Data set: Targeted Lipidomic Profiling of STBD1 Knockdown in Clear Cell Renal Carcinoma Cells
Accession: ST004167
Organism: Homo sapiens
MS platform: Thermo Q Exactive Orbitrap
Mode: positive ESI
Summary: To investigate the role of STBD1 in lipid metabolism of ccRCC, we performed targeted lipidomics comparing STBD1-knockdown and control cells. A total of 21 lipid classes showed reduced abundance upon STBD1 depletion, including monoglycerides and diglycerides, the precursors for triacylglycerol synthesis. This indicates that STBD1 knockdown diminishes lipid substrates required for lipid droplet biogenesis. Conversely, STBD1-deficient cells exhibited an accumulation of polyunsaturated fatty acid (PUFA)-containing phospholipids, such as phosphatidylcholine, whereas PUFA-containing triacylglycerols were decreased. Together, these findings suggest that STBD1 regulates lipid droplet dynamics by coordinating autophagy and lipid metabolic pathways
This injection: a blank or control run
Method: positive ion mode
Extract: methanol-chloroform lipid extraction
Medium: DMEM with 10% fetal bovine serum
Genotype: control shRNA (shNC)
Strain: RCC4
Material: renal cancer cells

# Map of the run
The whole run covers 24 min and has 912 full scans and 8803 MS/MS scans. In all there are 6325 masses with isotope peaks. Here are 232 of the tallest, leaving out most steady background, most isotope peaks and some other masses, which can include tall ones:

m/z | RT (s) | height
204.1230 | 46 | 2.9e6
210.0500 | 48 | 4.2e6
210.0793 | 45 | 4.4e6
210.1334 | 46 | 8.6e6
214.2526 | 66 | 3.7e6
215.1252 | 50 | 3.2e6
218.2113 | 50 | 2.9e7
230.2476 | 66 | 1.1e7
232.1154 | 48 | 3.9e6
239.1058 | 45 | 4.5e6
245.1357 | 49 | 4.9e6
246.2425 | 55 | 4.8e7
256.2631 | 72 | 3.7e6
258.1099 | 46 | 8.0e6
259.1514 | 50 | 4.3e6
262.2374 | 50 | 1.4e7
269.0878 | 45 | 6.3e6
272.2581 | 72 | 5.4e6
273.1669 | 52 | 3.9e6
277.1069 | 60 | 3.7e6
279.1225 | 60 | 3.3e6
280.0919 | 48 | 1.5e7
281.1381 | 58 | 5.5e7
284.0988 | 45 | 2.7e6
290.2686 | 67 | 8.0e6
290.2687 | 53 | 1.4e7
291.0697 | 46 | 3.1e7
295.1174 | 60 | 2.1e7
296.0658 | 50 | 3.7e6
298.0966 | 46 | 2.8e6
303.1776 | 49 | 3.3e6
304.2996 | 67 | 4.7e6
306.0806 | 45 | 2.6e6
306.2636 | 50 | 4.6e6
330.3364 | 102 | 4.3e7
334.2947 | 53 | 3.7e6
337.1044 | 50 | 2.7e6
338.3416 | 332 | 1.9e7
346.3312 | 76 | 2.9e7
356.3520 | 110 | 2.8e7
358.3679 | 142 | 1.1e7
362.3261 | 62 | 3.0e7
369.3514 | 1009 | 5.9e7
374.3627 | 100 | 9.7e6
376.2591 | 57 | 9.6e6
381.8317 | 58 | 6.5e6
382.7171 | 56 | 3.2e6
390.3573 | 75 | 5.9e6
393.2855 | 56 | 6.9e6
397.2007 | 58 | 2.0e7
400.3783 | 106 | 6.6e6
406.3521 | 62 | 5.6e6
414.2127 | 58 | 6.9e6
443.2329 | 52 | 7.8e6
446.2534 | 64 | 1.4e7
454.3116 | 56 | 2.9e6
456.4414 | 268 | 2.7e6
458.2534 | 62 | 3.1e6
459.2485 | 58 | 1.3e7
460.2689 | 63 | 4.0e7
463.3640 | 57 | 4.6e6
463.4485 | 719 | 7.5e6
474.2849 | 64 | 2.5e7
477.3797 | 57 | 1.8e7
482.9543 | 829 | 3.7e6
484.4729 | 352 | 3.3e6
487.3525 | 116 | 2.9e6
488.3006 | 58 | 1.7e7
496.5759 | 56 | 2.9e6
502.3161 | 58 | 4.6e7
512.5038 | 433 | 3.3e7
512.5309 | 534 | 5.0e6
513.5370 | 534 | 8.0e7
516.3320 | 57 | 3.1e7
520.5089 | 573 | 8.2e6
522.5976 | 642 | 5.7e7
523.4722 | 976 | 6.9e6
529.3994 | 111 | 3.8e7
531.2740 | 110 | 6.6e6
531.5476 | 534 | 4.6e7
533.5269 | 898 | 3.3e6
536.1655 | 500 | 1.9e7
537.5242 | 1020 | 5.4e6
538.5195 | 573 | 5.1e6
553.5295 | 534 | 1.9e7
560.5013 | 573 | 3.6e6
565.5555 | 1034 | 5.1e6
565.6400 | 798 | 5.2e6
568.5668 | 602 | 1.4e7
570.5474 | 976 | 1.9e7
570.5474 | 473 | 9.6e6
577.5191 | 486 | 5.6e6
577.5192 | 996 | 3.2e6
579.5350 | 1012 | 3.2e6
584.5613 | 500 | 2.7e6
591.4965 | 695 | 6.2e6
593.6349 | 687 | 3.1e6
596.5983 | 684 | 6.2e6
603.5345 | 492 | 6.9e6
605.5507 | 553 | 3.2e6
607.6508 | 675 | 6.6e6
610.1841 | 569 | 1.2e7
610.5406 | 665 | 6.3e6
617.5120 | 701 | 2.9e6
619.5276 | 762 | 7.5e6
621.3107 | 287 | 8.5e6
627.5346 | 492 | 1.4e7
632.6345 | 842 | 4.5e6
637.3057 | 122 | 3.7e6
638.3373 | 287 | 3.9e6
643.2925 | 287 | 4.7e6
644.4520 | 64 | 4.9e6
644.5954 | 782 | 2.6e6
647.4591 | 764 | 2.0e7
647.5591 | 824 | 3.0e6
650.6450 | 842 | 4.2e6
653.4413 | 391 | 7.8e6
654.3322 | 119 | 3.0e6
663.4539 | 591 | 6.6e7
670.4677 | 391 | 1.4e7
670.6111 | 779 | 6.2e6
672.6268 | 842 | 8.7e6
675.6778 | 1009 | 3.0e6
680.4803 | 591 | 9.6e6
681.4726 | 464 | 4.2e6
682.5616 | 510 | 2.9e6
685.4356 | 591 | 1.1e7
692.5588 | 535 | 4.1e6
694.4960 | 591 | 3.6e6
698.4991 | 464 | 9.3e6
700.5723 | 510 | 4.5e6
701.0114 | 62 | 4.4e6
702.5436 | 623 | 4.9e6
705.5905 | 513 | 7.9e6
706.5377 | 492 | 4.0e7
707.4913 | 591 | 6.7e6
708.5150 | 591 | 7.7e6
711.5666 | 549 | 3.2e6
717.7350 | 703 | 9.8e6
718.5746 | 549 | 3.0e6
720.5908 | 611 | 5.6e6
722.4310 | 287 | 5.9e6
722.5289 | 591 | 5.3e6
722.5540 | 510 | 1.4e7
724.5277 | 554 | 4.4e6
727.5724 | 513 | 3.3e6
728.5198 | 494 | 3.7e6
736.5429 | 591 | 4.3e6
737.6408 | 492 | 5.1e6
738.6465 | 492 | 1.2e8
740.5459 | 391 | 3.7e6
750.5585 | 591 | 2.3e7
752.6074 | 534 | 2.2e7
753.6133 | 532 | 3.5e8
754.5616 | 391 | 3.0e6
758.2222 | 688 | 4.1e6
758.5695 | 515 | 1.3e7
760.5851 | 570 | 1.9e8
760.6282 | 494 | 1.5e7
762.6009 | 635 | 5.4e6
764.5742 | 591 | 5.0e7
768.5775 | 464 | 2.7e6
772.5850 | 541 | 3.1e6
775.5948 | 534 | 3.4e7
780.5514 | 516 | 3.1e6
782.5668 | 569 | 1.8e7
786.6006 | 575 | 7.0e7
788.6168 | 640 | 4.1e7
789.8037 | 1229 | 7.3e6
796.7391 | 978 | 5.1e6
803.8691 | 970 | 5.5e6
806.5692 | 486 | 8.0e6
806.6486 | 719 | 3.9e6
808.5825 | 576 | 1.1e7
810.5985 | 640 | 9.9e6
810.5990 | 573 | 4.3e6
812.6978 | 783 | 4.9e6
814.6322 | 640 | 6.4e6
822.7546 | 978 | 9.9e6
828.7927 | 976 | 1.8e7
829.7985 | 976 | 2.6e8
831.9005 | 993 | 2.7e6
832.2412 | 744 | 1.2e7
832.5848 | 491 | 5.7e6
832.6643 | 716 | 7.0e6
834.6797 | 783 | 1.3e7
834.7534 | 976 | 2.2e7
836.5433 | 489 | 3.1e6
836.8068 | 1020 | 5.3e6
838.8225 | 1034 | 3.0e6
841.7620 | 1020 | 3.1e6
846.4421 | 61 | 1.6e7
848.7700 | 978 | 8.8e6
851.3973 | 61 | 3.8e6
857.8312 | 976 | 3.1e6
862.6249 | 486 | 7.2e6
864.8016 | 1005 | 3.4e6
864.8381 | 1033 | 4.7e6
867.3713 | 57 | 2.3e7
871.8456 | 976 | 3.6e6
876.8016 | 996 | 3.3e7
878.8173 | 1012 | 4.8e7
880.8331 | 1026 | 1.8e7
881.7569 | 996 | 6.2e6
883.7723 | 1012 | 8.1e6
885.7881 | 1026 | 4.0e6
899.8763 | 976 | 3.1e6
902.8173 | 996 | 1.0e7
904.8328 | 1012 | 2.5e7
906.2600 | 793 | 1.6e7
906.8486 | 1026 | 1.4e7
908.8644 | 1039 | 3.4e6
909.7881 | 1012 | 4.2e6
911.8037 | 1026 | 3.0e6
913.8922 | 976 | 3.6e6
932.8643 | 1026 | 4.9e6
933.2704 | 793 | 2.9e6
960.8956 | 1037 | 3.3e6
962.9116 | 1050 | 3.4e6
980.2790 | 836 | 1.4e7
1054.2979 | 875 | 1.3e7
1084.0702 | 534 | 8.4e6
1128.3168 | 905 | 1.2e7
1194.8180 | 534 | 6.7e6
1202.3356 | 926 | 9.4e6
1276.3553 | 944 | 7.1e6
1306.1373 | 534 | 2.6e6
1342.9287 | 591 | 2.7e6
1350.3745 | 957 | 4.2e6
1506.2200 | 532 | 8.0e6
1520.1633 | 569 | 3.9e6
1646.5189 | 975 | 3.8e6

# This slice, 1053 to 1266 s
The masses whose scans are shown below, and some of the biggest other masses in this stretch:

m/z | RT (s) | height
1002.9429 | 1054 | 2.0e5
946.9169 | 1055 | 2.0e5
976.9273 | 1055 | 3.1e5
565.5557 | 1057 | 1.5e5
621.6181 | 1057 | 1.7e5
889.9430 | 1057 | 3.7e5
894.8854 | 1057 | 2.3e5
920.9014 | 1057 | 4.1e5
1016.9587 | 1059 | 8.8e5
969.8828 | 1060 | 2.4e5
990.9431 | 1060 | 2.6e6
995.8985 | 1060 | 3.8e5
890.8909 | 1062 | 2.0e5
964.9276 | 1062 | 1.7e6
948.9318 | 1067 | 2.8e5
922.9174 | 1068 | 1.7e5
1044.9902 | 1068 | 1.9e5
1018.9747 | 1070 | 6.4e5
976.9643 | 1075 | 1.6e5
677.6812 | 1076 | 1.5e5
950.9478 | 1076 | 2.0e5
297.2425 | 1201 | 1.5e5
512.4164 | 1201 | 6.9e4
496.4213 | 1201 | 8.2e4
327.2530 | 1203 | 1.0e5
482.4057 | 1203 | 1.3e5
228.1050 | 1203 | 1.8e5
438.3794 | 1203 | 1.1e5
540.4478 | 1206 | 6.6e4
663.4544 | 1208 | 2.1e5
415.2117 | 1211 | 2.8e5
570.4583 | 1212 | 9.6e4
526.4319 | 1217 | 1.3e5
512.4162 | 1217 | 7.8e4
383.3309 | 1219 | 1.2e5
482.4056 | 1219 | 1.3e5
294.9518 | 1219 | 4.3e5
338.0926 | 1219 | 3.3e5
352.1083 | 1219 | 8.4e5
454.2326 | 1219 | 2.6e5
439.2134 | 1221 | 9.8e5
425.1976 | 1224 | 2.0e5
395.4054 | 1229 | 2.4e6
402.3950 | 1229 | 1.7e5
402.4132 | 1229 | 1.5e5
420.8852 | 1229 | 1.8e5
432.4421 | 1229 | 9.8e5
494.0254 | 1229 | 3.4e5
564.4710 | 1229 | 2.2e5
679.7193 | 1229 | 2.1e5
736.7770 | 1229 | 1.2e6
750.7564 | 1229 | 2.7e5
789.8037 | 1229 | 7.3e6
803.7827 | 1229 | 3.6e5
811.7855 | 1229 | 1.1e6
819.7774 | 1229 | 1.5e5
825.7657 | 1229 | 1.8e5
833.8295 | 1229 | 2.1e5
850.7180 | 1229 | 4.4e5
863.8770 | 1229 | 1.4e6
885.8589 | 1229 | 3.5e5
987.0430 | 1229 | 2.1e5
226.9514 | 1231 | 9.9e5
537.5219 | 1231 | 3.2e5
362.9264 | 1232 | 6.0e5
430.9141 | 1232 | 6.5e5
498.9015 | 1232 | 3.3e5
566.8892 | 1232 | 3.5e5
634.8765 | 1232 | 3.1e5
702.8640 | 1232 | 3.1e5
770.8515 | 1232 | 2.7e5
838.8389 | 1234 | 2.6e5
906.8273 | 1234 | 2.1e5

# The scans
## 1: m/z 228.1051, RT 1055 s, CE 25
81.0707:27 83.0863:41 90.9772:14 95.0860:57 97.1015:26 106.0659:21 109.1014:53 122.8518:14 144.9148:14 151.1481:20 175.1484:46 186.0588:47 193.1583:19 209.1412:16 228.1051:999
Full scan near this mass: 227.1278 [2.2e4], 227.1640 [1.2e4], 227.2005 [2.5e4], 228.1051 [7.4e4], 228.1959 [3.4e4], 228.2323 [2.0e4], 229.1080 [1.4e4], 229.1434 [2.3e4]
Ranked ion formulas (unconfirmed): C11H18NO2S+, score 0.71. If right, neutral C11H17NO2S, [M+H]+. Under C11H18NO2S+: assigned product ions: 186.0588 C8H12NO2S+, 109.1014 C8H13+, 106.0659 C7H8N+, 97.1015 C7H13+, 95.0860 C7H11+, 83.0863 C6H11+, 81.0707 C6H9+. Precursor loses C3H6 to 186.0588. The spectrum may be mixed.

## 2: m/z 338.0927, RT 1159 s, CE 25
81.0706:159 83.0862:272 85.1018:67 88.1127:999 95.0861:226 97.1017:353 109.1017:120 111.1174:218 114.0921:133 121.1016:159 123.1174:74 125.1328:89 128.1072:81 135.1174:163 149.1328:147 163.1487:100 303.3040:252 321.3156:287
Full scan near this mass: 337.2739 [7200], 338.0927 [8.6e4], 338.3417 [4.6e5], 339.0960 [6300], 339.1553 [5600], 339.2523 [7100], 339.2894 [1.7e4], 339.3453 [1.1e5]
Low-mass fragments fit 135.1174 C10H15+, 128.1072 C7H14NO+, 125.1328 C9H17+, 123.1174 C9H15+, 121.1016 C9H13+, 114.0921 C6H12NO+, 111.1174 C8H15+, 109.1017 C8H13+, 97.1017 C7H13+, 95.0861 C7H11+, 88.1127 C5H14N+, 85.1018 C6H13+, 83.0862 C6H11+, 81.0706 C6H9+. The spectrum may be mixed.

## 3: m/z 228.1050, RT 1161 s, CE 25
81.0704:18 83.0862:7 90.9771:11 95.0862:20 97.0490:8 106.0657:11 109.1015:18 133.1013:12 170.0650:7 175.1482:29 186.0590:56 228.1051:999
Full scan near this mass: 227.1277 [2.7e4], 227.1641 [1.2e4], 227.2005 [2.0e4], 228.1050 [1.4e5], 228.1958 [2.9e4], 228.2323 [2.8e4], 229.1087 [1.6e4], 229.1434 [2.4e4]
Precursor loses C3H6 to 186.0590. Low-mass fragments fit 133.1013 C10H13+, 109.1015 C8H13+, 106.0657 C7H8N+, 95.0862 C7H11+, 83.0862 C6H11+, 81.0704 C6H9+.

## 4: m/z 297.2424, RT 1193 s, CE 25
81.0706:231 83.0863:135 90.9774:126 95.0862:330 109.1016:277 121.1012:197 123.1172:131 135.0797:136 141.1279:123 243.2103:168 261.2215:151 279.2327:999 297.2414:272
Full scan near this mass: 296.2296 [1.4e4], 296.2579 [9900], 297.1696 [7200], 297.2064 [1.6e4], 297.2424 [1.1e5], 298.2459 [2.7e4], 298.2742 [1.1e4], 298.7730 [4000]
The ion is C18H33O3+. Confidence 1.00.
Peaks: 81.0706: C6H9+; 83.0863: C6H11+; 95.0862: C7H11+; 109.1016: C8H13+; 121.1012: C9H13+; 123.1172: C9H15+; 141.1279: C9H17O+; 279.2327: C18H31O2+; 297.2414: precursor

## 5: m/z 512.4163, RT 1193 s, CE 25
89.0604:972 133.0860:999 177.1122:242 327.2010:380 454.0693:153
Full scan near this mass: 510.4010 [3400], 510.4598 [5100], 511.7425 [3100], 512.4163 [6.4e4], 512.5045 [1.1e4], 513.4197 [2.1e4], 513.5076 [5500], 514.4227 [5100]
Likely formula C26H54O8 ([M+NH4]+, ion C26H58NO8+). Confidence 0.96. Likely class: Organooxygen compounds.
Peaks: 89.0604: C4H9O2+; 133.0860: C6H13O3+; 177.1122: C8H17O4+

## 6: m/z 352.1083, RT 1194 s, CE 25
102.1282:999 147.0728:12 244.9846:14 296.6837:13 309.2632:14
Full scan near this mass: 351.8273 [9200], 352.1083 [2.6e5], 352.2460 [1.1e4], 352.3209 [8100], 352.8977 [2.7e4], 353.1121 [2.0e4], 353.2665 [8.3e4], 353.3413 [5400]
Ranked ion formulas (unconfirmed): C9H22NO13+, score 0.48. Low-mass fragments fit 102.1282 C6H16N+.

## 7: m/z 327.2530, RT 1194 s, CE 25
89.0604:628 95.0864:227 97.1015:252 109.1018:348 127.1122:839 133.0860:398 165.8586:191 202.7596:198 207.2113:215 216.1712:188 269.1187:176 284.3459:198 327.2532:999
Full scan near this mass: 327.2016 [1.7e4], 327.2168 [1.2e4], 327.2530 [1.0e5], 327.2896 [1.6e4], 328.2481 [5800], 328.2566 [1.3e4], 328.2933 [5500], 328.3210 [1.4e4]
The ion is C19H35O4+. Confidence 1.00.
Peaks: 95.0864: C7H11+; 97.1015: C7H13+; 109.1018: C8H13+; 127.1122: C8H15O+; 207.2113: C15H27+; 327.2532: precursor

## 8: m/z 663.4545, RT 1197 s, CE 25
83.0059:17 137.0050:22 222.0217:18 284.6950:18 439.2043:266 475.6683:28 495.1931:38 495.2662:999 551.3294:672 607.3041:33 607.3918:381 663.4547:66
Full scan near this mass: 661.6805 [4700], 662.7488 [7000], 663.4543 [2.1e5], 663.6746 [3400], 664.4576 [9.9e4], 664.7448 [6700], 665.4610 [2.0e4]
[M+H]+ of C42H63O4P, probably Tris(2,4-di-tert-butylphenyl)phosphate, CC(C)(C)c1ccc(OP(=O)(Oc2ccc(C(C)(C)C)cc2C(C)(C)C)Oc2ccc(C(C)(C)C)cc2C(C)(C)C)c(C(C)(C)C)c1.

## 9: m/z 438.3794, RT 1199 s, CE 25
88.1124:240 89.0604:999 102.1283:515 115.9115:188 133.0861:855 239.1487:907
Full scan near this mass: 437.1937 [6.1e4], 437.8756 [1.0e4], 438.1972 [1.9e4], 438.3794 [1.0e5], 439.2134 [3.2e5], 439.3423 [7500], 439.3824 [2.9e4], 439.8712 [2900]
The ion is C23H52NO6+. Confidence 0.96. Likely class: Organooxygen compounds.

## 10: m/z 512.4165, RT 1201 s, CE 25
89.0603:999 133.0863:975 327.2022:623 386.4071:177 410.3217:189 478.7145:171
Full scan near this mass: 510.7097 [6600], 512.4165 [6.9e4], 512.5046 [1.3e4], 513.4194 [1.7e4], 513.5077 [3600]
Likely formula C26H54O8 ([M+NH4]+, ion C26H58NO8+). Confidence 0.94. Likely class: Organooxygen compounds.
Peaks: 89.0603: C4H9O2+; 133.0863: C6H13O3+; 327.2022: C14H31O8+

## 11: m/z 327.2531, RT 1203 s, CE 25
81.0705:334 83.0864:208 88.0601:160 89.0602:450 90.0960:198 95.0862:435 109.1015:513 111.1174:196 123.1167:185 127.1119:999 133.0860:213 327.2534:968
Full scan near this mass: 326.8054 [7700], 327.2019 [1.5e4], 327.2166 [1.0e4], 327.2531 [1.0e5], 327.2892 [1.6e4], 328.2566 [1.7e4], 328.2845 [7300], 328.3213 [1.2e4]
The ion is C19H35O4+. Confidence 1.00.
Peaks: 81.0705: C6H9+; 83.0864: C6H11+; 95.0862: C7H11+; 109.1015: C8H13+; 111.1174: C8H15+; 123.1167: C9H15+; 127.1119: C8H15O+; 327.2534: precursor

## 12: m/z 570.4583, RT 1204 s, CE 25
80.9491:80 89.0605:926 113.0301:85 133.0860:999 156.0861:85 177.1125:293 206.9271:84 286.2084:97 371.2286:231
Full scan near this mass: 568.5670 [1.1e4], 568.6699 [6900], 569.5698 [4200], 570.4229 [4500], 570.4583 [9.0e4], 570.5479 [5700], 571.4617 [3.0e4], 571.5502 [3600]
Likely formula C29H60O9 ([M+NH4]+, ion C29H64NO9+). Confidence 0.94. Likely class: Organooxygen compounds.
Peaks: 89.0605: C4H9O2+; 133.0860: C6H13O3+; 177.1125: C8H17O4+; 371.2286: C16H35O9+
Possible structures for C29H60O9 [M+NH4]+ (probability): CCCCCCCCCCCC(C)OCCOCCOCCOCCOCCOCCOCCOCCO 0.26; CCCCCCCCCCCCCOCCOCCOCCOCCOCCOCCOCCOCCO 0.14; CCCCCCCCCCC(CC)OCCOCCOCCOCCOCCOCCOCCOCCO (in silico) 0.04; CCCCCCC(CCCCCC)OCCOCCOCCOCCOCCOCCOCCOCCO (in silico) 0.03; none of these 0.53

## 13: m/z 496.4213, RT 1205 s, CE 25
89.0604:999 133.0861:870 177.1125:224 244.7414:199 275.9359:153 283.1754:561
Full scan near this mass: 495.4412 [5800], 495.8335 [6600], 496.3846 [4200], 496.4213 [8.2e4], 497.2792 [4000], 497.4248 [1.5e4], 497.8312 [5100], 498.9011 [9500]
Likely formula C26H54O7 ([M+NH4]+, ion C26H58NO7+). Confidence 0.90. Likely class: Organooxygen compounds.

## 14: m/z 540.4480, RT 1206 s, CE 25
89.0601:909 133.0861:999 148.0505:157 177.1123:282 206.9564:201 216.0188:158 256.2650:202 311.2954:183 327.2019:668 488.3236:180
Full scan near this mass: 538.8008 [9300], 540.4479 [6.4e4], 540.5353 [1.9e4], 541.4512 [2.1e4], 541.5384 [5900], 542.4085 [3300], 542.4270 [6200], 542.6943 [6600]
The ion is C28H62NO8+. Confidence 0.98. Likely class: Organooxygen compounds.
Peaks: 256.2650: C16H34NO+; 327.2019: C14H31O8+

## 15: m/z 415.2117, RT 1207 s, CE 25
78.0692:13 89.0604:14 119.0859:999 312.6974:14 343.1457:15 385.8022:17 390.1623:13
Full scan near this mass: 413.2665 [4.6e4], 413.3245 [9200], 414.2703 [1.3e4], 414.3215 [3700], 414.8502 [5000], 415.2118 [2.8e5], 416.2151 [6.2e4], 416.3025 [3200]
Best ion formula, uncertain: C24H31O6+. Confidence 0.84.
Peaks: 119.0859: C9H11+
Possible structures (probability): Schizandrin, COc1cc2c(c(OC)c1OC)-c1c(cc(OC)c(OC)c1OC)CC(C)(O)C(C)C2 as [M+H-H2O]+ 0.47; Dimethyldibenzylidene sorbitol, Cc1ccc(C2OC3COC(c4ccc(C)c(C)c4)OC3C(C(O)CO)O2)cc1C as [M+H]+ 0.04; none of these 0.49

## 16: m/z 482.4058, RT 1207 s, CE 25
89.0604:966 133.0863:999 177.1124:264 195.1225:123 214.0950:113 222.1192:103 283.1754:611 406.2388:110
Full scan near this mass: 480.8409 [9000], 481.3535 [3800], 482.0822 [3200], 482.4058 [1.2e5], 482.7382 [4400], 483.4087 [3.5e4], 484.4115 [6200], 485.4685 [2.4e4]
Likely formula C25H52O7 ([M+NH4]+, ion C25H56NO7+). Confidence 0.92. Likely class: Organooxygen compounds.
Possible structures for C25H52O7 [M+NH4]+ (probability): CCCCCCCCCCCCCOCCOCCOCCOCCOCCOCCO 0.28; CCCCCCCCCCCC(C)OCCOCCOCCOCCOCCOCCO (in silico) 0.06; none of these 0.66

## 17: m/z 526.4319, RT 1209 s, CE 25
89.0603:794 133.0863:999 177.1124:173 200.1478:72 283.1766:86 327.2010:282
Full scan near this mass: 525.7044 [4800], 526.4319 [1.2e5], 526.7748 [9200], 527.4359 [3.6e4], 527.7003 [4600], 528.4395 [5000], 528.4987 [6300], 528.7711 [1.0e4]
Likely formula C27H56O8 ([M+NH4]+, ion C27H60NO8+). Confidence 0.98. Likely class: Organooxygen compounds.
Peaks: 283.1766: C12H27O7+
Possible structures for C27H56O8 [M+NH4]+ (probability): CCCCCCCCCCCCCOCCOCCOCCOCCOCCOCCOCCO 0.19; CCCCCCCCCCCC(C)OCCOCCOCCOCCOCCOCCOCCO (in silico) 0.10; none of these 0.71

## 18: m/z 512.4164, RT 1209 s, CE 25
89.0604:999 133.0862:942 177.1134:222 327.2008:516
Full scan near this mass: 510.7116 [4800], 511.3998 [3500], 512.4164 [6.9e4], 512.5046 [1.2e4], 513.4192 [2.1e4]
Likely formula C26H54O8 ([M+NH4]+, ion C26H58NO8+). Confidence 0.96. Likely class: Organooxygen compounds.
Peaks: 89.0604: C4H9O2+; 133.0862: C6H13O3+; 177.1134: C8H17O4+

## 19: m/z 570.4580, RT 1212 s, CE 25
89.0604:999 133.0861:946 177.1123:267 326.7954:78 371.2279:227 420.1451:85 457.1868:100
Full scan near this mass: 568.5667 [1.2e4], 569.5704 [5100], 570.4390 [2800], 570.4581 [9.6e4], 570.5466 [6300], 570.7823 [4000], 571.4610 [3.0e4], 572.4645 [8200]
Likely formula C29H60O9 ([M+NH4]+, ion C29H64NO9+). Confidence 0.95. Likely class: Organooxygen compounds.
Peaks: 89.0604: C4H9O2+; 133.0861: C6H13O3+; 177.1123: C8H17O4+
Possible structures for C29H60O9 [M+NH4]+ (probability): CCCCCCCCCCCC(C)OCCOCCOCCOCCOCCOCCOCCOCCO 0.26; CCCCCCCCCCCCCOCCOCCOCCOCCOCCOCCOCCOCCO 0.14; CCCCCCCCCCC(CC)OCCOCCOCCOCCOCCOCCOCCOCCO (in silico) 0.04; CCCCCCC(CCCCCC)OCCOCCOCCOCCOCCOCCOCCOCCO (in silico) 0.03; none of these 0.53

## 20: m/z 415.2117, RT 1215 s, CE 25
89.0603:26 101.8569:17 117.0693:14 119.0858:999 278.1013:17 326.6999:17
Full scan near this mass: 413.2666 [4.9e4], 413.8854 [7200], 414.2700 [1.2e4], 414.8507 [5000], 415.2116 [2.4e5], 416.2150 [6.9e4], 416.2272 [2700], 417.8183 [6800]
The ion is C24H31O6+. Confidence 0.93.
Peaks: 119.0858: C9H11+

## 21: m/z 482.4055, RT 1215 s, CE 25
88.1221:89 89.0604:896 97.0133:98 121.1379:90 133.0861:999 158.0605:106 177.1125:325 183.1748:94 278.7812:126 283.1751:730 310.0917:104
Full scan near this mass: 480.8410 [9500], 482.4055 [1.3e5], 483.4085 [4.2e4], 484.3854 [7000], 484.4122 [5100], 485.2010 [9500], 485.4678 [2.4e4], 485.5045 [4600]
Likely formula C25H52O7 ([M+NH4]+, ion C25H56NO7+). Confidence 0.91. Likely class: Organooxygen compounds.
Peaks: 183.1748: C12H23O+
Possible structures for C25H52O7 [M+NH4]+ (probability): CCCCCCCCCCCCCOCCOCCOCCOCCOCCOCCO 0.28; CCCCCCCCCCCC(C)OCCOCCOCCOCCOCCOCCO (in silico) 0.06; none of these 0.66

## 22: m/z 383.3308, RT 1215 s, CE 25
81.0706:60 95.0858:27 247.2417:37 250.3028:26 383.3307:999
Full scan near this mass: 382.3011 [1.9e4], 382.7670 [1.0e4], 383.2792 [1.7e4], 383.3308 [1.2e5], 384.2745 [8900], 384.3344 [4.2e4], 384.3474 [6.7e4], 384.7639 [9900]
The ion is C27H43O+. Confidence 0.98. Likely class: Steroids and steroid derivatives.
Peaks: 81.0706: C6H9+; 95.0858: C7H11+; 383.3307: precursor
Possible structures (probability): 3,5-cholestadien-7-one, CC(C)CCCC(C)C1CCC2C3C(=O)C=C4C=CCCC4(C)C3CCC12C as [M+H]+ 0.42; CC(C)CCCC(C)C1CCC2C3C(C=O)=C4C=CCCC4(C)C3CCC12C as [M+H]+ 0.13; 7-Oxocholesterol, CC(C)CCCC(C)C1CCC2C3C(=O)C=C4CC(O)CCC4(C)C3CCC12C as [M+H-H2O]+ 0.07; CC(C)CCCC(C)C1CCC2C3=CC=C4CC(=O)CCC4(C)C3CCC21C as [M+H]+ 0.04; none of these 0.34

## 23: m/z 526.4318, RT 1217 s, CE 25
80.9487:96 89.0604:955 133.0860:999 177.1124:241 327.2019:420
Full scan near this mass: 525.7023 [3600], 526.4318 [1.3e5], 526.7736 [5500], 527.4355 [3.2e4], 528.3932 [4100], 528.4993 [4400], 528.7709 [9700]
Likely formula C27H56O8 ([M+NH4]+, ion C27H60NO8+). Confidence 0.98. Likely class: Organooxygen compounds.
Peaks: 327.2019: C14H31O8+
Possible structures for C27H56O8 [M+NH4]+ (probability): CCCCCCCCCCCCCOCCOCCOCCOCCOCCOCCOCCO 0.19; CCCCCCCCCCCC(C)OCCOCCOCCOCCOCCOCCOCCO (in silico) 0.10; none of these 0.71

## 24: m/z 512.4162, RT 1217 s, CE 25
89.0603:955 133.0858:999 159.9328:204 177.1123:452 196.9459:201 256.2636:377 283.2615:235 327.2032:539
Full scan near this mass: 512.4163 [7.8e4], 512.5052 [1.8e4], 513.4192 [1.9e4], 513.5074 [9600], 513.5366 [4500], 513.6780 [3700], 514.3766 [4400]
Likely formula C26H54O8 ([M+NH4]+, ion C26H58NO8+). Confidence 0.93. Likely class: Organooxygen compounds.
Peaks: 89.0603: C4H9O2+; 133.0858: C6H13O3+; 177.1123: C8H17O4+; 327.2032: C14H31O8+

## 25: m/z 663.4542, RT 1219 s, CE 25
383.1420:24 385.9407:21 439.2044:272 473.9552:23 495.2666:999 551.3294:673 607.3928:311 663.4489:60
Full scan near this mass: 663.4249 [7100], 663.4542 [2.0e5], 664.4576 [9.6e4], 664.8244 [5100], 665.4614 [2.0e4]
[M+H]+, C42H63O4P, CC(C)(C)c1ccc(OP(=O)(Oc2ccc(C(C)(C)C)cc2C(C)(C)C)Oc2ccc(C(C)(C)C)cc2C(C)(C)C)c(C(C)(C)C)c1, Tris(2,4-di-tert-butylphenyl)phosphate [level 2]. (Organic acids and derivatives > Organic phosphoric acids and derivatives).
Peaks: 383.1420: C22H24O4P+; 439.2044: C26H32O4P+; 551.3294: C34H48O4P+; 607.3928: C38H56O4P+; 663.4489: precursor

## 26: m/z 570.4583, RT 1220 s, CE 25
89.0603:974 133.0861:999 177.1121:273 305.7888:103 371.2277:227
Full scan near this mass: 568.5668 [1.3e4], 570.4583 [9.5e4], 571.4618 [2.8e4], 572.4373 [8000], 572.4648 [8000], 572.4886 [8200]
Likely formula C29H60O9 ([M+NH4]+, ion C29H64NO9+). Confidence 0.95. Likely class: Organooxygen compounds.
Peaks: 89.0603: C4H9O2+; 133.0861: C6H13O3+; 177.1121: C8H17O4+
Possible structures for C29H60O9 [M+NH4]+ (probability): CCCCCCCCCCCC(C)OCCOCCOCCOCCOCCOCCOCCOCCO 0.26; CCCCCCCCCCCCCOCCOCCOCCOCCOCCOCCOCCOCCO 0.14; CCCCCCCCCCC(CC)OCCOCCOCCOCCOCCOCCOCCOCCO (in silico) 0.04; CCCCCCC(CCCCCC)OCCOCCOCCOCCOCCOCCOCCOCCO (in silico) 0.03; none of these 0.53

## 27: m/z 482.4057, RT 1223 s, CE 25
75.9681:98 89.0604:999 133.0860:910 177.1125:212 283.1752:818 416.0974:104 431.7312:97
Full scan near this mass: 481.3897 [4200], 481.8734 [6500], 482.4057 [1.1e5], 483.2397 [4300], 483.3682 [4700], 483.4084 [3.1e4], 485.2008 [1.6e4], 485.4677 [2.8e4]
Likely formula C25H52O7 ([M+NH4]+, ion C25H56NO7+). Confidence 0.93. Likely class: Organooxygen compounds.
Possible structures for C25H52O7 [M+NH4]+ (probability): CCCCCCCCCCCCCOCCOCCOCCOCCOCCOCCO 0.28; CCCCCCCCCCCC(C)OCCOCCOCCOCCOCCOCCO (in silico) 0.06; none of these 0.66

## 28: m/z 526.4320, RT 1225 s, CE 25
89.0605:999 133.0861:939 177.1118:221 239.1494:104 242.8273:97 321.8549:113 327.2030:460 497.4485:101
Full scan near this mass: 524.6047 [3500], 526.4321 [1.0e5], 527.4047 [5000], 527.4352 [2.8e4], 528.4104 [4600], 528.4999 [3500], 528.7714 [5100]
Likely formula C27H56O8 ([M+NH4]+, ion C27H60NO8+). Confidence 0.98. Likely class: Organooxygen compounds.
Peaks: 239.1494: C10H23O6+; 327.2030: C14H31O8+
Possible structures for C27H56O8 [M+NH4]+ (probability): CCCCCCCCCCCCCOCCOCCOCCOCCOCCOCCOCCO 0.19; CCCCCCCCCCCC(C)OCCOCCOCCOCCOCCOCCOCCO (in silico) 0.10; none of these 0.71

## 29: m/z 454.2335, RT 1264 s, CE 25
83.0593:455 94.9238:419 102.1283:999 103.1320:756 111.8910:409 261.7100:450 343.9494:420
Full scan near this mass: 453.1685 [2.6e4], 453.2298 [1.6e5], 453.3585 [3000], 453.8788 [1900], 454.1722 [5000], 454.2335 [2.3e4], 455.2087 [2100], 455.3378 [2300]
Best ion formula, uncertain: C25H32N3O5+. Some main peaks are unassigned, so the spectrum may be mixed.

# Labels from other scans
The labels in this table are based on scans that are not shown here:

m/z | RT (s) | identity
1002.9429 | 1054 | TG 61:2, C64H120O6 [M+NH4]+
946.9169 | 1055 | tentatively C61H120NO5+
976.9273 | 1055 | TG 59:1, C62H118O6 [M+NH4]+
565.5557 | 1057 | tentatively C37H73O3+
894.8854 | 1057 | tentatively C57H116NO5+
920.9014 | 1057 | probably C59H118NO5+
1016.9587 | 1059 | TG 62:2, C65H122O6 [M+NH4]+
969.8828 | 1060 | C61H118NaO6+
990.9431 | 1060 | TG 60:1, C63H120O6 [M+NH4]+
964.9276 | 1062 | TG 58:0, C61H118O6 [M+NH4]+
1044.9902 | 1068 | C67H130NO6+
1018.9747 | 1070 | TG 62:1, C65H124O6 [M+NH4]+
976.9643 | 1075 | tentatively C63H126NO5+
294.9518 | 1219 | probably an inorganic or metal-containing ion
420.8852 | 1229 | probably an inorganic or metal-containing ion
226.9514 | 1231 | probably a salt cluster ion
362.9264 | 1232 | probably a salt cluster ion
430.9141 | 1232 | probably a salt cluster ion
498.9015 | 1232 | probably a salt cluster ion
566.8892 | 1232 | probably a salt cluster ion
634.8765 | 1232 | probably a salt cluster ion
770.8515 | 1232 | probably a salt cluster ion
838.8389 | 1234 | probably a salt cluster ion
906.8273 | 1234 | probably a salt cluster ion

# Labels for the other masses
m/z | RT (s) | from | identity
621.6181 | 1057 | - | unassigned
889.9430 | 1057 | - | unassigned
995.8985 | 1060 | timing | probably [M+Na]+ of the molecule that gives 990.9431 (TG 60:1)
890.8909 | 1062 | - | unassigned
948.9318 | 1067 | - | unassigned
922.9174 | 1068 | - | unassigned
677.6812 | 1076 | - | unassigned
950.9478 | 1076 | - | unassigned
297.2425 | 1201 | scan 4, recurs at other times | C18H33O3+ (perhaps background, or a peak's tail)
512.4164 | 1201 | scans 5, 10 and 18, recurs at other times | probably C26H54O8 [M+NH4]+ (perhaps background, or a peak's tail)
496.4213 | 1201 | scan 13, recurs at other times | probably C26H54O7 [M+NH4]+ (perhaps background, or a peak's tail)
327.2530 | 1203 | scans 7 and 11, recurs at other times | C19H35O4+ (perhaps background, or a peak's tail)
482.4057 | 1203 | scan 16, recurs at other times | probably C25H52O7 [M+NH4]+ (perhaps background, or a peak's tail)
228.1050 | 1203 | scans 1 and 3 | unassigned
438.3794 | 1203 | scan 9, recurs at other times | C23H52NO6+ (perhaps background, or a peak's tail)
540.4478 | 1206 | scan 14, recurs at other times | C28H62NO8+ (perhaps background, or a peak's tail)
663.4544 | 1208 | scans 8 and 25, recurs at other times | likely Tris(2,4-di-tert-butylphenyl)phosphate, C42H63O4P [M+H]+, usually a lab contaminant (perhaps background, or a peak's tail)
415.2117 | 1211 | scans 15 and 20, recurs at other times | tentatively C24H31O6+ (perhaps background, or a peak's tail)
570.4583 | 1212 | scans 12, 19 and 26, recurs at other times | probably C29H60O9 [M+NH4]+ (perhaps background, or a peak's tail)
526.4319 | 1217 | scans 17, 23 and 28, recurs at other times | probably C27H56O8 [M+NH4]+ (perhaps background, or a peak's tail)
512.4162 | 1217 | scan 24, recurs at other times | probably C26H54O8 [M+NH4]+ (perhaps background, or a peak's tail)
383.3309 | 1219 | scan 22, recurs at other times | C27H43O+ (perhaps background, or a peak's tail)
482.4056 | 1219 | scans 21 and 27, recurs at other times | probably C25H52O7 [M+NH4]+ (perhaps background, or a peak's tail)
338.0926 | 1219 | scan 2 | unassigned
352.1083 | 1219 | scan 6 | unassigned
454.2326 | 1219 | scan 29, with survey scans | probably an isotope peak of 453.2290, and not the ion that its scan alone suggests
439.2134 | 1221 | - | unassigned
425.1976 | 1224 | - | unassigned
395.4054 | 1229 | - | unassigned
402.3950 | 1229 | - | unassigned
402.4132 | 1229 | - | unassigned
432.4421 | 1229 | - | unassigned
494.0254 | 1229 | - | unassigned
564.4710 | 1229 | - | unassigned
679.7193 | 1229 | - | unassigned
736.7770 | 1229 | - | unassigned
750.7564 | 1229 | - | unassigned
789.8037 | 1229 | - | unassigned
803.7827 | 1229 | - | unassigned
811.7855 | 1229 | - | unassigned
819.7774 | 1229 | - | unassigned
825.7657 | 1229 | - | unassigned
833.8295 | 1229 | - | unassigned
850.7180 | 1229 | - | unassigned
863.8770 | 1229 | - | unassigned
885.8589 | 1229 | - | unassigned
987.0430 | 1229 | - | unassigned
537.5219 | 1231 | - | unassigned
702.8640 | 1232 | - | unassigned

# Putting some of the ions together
- At 1060 s, 2 masses probably come from one molecule, TG 60:1 (C63H120O6): 990.9431 [M+NH4]+ and 995.8985 [M+Na]+.